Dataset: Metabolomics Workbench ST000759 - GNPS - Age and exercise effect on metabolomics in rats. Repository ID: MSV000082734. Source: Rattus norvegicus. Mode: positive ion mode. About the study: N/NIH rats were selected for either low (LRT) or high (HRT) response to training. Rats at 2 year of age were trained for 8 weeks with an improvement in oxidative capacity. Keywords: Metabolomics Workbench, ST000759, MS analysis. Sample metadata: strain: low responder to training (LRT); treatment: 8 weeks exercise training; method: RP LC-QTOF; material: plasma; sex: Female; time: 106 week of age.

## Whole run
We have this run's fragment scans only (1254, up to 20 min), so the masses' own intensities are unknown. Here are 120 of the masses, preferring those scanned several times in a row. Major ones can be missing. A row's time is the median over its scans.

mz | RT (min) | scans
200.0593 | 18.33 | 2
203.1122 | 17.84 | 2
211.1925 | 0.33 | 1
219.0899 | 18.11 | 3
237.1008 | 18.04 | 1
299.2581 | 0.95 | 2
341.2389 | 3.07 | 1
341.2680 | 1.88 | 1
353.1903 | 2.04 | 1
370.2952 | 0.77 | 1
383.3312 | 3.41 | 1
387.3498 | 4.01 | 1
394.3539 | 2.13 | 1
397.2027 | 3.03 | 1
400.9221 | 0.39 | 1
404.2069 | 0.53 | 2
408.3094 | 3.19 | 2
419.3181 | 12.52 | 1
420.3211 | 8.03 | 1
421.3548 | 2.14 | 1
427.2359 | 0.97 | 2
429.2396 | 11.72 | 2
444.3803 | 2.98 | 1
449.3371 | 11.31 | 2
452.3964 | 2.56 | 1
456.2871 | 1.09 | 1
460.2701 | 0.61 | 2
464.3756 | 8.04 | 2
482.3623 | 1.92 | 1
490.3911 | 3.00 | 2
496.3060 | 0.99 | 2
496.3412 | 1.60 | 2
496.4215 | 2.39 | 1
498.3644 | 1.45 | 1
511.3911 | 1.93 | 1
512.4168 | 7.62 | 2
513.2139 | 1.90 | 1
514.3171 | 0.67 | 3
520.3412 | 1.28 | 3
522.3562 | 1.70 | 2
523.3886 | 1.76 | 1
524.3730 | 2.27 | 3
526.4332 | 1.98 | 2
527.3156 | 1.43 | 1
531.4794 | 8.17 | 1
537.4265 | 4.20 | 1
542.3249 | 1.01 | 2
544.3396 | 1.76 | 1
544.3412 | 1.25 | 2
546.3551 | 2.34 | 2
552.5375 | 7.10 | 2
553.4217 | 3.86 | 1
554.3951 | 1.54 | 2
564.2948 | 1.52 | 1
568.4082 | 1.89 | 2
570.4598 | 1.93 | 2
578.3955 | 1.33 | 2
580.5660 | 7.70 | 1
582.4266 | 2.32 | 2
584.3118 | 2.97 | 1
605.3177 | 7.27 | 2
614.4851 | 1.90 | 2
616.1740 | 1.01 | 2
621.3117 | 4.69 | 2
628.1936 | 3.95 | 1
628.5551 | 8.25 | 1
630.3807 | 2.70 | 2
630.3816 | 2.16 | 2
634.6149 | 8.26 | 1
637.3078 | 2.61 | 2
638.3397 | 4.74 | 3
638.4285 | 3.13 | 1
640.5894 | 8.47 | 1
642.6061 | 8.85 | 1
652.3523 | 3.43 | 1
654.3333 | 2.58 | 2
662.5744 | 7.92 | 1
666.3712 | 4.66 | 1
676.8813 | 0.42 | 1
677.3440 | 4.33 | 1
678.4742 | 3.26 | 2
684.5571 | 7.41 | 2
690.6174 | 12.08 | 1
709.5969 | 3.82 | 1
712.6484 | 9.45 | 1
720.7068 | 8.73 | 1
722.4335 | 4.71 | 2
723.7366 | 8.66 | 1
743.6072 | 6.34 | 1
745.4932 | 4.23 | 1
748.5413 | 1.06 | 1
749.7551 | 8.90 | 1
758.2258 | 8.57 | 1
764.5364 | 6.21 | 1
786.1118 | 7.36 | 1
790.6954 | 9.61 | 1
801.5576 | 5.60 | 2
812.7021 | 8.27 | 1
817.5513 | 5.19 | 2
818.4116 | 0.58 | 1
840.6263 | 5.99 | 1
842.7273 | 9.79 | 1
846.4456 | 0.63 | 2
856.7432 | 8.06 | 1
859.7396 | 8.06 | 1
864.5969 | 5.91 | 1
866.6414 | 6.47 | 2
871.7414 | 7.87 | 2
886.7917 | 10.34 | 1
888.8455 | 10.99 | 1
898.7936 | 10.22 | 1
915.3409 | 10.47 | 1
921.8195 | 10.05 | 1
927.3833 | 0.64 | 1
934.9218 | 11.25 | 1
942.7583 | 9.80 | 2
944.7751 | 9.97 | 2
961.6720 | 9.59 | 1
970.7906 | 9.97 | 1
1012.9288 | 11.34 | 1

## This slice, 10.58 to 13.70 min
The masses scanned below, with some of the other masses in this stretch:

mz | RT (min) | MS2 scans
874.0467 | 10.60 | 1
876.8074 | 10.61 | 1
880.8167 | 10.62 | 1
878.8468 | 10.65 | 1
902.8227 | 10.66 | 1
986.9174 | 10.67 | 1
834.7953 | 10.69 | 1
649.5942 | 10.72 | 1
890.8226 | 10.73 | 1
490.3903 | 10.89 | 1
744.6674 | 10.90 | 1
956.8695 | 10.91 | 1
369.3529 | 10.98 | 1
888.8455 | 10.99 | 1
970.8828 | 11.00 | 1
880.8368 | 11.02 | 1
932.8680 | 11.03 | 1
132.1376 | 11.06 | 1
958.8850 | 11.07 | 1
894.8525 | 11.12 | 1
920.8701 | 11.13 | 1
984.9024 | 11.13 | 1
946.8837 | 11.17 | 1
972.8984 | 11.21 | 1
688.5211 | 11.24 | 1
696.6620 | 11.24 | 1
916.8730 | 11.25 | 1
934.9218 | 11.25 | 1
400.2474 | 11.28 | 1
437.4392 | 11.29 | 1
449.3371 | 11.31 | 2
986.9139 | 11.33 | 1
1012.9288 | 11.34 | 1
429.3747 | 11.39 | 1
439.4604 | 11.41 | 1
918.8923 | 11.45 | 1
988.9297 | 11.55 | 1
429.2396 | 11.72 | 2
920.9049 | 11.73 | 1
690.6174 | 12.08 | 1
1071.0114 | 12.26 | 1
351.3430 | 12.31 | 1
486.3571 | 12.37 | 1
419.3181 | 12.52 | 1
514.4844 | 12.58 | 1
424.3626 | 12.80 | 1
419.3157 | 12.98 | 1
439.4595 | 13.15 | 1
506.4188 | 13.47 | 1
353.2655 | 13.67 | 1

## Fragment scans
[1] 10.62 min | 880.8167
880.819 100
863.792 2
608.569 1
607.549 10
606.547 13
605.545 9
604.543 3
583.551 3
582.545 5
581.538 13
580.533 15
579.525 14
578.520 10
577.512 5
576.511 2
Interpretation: Best ion formula, uncertain: C55H108NO6+. The selected precursor is its M+2 isotope peak.

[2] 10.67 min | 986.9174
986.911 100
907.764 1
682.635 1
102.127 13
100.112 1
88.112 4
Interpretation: Best ion formula, uncertain: C63H120NO6+. Likely class: Glycerolipids.

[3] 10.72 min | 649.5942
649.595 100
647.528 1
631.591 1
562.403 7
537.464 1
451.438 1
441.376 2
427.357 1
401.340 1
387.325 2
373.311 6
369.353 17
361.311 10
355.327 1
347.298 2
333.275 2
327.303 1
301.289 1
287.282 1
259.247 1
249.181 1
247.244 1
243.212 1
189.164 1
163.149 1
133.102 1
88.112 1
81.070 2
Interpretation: Tentatively the lipid CE 18:2 (C45H76O2, [M+H]+).
Fragment ions:
81.070: C6H9+
133.102: C10H13+
163.149: C12H19+
189.164: C14H21+
243.212: C18H27+
247.244: C18H31+
301.289: C22H37+
347.298: C23H39O2+
361.311: C24H41O2+
369.353: C27H45+
373.311: C25H41O2+
387.325: C26H43O2+
401.340: C27H45O2+
427.357: C29H47O2+
441.376: C30H49O2+
537.464: C37H61O2+ loss of C8H16
649.595: precursor

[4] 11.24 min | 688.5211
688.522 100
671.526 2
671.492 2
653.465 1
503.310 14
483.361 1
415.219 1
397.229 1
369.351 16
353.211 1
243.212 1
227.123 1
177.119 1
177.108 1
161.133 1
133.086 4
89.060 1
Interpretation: Best ion formula, uncertain: C34H74NO12+. The call may need more than this one scan.
Fragment ions:
89.060: C4H9O2+
133.086: C6H13O3+
161.133: C12H17+
243.212: C18H27+
369.351: C27H45+
503.310: C22H47O12+ loss of C12H27N
671.492: C34H71O12+ loss of NH3
688.522: precursor

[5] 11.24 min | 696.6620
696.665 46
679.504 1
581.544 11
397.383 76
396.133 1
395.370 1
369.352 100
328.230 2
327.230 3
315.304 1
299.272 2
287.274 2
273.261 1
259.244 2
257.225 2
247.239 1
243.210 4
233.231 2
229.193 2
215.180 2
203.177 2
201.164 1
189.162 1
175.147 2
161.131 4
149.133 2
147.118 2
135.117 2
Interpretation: Tentatively the lipid CE 20:1 (C47H82O2, [M+NH4]+).
Fragment ions:
243.210: C18H27+
369.352: C27H45+
397.383: C29H49+
696.665: precursor

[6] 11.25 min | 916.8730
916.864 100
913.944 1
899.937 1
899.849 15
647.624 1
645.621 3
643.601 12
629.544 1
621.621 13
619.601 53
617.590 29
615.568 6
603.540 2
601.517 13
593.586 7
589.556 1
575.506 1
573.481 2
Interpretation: Best ion formula, uncertain: C59H114NO5+.
Fragment ions:
593.586: C39H77O3+
615.568: C41H75O3+
617.590: C41H77O3+
619.601: C41H79O3+
621.621: C41H81O3+
643.601: C43H79O3+
645.621: C43H81O3+
899.849: C59H111O5+ loss of NH3
916.864: precursor

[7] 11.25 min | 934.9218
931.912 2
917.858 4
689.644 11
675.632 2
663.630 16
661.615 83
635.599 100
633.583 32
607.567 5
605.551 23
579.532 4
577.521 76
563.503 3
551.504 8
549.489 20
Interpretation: Best ion formula, uncertain: C60H120NO5+.

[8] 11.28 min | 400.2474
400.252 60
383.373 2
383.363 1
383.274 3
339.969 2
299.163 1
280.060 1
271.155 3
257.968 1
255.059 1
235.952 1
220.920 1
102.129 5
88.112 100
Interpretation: By mass alone: 88.112 C5H14N+. Formula candidates: C17H39NO7P+, score 0.27.

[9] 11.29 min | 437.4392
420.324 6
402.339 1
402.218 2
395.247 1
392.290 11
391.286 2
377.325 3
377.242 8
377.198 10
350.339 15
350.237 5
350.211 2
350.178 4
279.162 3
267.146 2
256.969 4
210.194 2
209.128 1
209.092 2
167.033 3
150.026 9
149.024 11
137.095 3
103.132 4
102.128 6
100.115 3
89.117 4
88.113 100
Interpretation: By mass alone: 102.128 C6H16N+, 88.113 C5H14N+.

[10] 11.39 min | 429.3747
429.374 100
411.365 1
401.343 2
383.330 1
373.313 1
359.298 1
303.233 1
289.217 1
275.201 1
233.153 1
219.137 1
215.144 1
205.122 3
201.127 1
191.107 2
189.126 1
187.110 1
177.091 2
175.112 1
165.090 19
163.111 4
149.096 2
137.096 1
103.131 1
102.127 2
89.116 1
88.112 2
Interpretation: Ion formula C29H49O2+; adduct and structure open.

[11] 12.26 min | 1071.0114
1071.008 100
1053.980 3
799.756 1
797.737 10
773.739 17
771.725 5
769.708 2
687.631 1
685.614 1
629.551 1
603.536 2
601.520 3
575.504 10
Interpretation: Best ion formula, uncertain: C69H132NO6+.
Fragment ions:
601.520: C39H69O4+
603.536: C39H71O4+
685.614: C45H81O4+
687.631: C45H83O4+
769.708: C51H93O4+
771.725: C51H95O4+
773.739: C51H97O4+
797.737: C53H97O4+
1053.980: C69H129O6+ loss of NH3
1071.008: precursor

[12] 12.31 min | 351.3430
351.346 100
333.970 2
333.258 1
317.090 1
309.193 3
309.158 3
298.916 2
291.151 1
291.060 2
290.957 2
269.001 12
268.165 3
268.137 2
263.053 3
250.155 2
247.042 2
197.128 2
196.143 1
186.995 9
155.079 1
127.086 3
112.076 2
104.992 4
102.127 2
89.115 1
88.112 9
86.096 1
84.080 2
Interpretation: By mass alone: 102.127 C6H16N+, 88.112 C5H14N+, 86.096 C5H12N+, 84.080 C5H10N+.

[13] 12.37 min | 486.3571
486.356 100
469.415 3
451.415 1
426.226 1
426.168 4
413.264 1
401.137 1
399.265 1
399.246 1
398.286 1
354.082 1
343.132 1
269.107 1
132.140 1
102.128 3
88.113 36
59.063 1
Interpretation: By mass alone: 102.128 C6H16N+, 88.113 C5H14N+.

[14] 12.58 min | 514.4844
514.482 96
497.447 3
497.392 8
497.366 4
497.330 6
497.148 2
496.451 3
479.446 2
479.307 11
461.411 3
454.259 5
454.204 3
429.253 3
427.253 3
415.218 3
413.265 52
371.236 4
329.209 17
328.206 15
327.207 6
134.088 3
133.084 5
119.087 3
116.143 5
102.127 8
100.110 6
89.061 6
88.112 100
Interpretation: By mass alone: 116.143 C7H18N+, 89.061 C4H9O2+, 88.112 C5H14N+.

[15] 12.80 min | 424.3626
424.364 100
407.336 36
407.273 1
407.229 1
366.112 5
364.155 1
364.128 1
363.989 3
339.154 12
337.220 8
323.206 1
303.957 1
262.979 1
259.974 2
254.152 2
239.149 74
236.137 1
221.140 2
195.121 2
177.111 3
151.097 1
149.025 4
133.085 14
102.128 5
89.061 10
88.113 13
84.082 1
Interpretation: Tentatively Laureth-5, CCCCCCCCCCCCOCCOCCOCCOCCOCCO or a related isomer (C22H46O6, [M+NH4]+). A better scan would help confirm this.
Fragment ions:
239.149: C10H23O6+ loss of C12H27N
407.336: C22H47O6+ loss of NH3
424.364: precursor

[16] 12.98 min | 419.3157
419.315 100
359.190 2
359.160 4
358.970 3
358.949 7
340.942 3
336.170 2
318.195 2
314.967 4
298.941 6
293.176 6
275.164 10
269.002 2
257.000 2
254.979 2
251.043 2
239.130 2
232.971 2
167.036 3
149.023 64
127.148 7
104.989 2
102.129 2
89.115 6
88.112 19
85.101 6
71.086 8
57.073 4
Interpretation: By mass alone: 127.148 C9H19+, 88.112 C5H14N+, 85.101 C6H13+, 71.086 C5H11+.

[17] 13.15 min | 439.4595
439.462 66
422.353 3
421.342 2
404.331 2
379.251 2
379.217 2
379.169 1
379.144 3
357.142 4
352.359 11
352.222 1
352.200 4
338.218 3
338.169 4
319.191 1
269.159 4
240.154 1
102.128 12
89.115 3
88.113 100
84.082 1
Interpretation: By mass alone: 102.128 C6H16N+, 88.113 C5H14N+.

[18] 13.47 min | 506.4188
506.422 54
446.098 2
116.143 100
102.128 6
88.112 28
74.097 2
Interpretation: By mass alone: 116.143 C7H18N+, 102.128 C6H16N+, 88.112 C5H14N+. Formula candidates: C31H56NO4+, score 0.24.

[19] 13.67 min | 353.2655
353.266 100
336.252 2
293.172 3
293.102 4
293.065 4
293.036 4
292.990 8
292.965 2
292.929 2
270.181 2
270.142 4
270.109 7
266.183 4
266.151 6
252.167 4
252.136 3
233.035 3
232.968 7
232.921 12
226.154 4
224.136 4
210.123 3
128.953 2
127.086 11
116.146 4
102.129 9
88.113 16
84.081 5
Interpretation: By mass alone: 102.129 C6H16N+, 88.113 C5H14N+, 84.081 C5H10N+.

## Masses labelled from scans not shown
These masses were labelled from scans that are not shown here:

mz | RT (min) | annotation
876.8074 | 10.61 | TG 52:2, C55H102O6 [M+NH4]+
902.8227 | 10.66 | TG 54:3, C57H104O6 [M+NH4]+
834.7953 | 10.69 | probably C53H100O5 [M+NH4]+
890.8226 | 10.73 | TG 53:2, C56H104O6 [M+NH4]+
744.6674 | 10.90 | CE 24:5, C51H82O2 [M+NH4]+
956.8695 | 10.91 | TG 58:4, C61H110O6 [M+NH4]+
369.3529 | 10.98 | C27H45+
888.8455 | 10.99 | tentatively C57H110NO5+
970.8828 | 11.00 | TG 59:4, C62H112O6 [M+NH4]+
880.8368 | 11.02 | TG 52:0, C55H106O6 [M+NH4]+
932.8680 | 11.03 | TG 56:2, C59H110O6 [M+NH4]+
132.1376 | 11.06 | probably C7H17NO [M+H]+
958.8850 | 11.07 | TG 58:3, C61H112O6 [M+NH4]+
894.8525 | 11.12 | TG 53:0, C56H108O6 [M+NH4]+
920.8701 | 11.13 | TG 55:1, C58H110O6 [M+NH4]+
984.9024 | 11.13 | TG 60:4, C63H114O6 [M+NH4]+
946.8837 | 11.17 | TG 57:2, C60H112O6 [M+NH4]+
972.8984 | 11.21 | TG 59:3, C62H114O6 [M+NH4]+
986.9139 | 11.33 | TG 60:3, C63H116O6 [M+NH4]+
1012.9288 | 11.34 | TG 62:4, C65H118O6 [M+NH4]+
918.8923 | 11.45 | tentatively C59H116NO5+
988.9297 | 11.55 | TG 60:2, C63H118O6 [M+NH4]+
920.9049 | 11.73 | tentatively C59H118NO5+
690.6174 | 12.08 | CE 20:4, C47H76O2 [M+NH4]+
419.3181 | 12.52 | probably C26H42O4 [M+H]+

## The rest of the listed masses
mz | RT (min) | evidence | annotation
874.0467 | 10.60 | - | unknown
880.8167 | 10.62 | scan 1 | perhaps an isotope peak of C55H108NO6+
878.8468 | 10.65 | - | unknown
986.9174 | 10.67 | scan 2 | tentatively C63H120NO6+
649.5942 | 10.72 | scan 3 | tentatively CE 18:2, C45H76O2 [M+H]+
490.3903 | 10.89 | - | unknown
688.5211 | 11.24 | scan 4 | tentatively C34H74NO12+
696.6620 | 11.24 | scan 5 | tentatively CE 20:1, C47H82O2 [M+NH4]+
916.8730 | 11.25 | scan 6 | tentatively C59H114NO5+
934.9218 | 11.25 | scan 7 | tentatively C60H120NO5+
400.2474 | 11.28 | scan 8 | unknown
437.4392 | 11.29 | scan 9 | unknown
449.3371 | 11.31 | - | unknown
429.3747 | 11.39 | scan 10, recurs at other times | probably C29H49O2+ (perhaps background, or a peak's tail)
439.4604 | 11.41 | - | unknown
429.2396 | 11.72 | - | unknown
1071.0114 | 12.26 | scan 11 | tentatively C69H132NO6+
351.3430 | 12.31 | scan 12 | unknown
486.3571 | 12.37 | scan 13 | unknown
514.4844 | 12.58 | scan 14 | unknown
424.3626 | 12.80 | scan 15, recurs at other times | tentatively Laureth-5 or an isomer, C22H46O6 [M+NH4]+, usually a lab contaminant (perhaps background, or a peak's tail)
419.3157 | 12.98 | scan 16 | unknown
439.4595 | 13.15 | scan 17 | unknown
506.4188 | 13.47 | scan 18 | unknown
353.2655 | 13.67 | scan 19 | unknown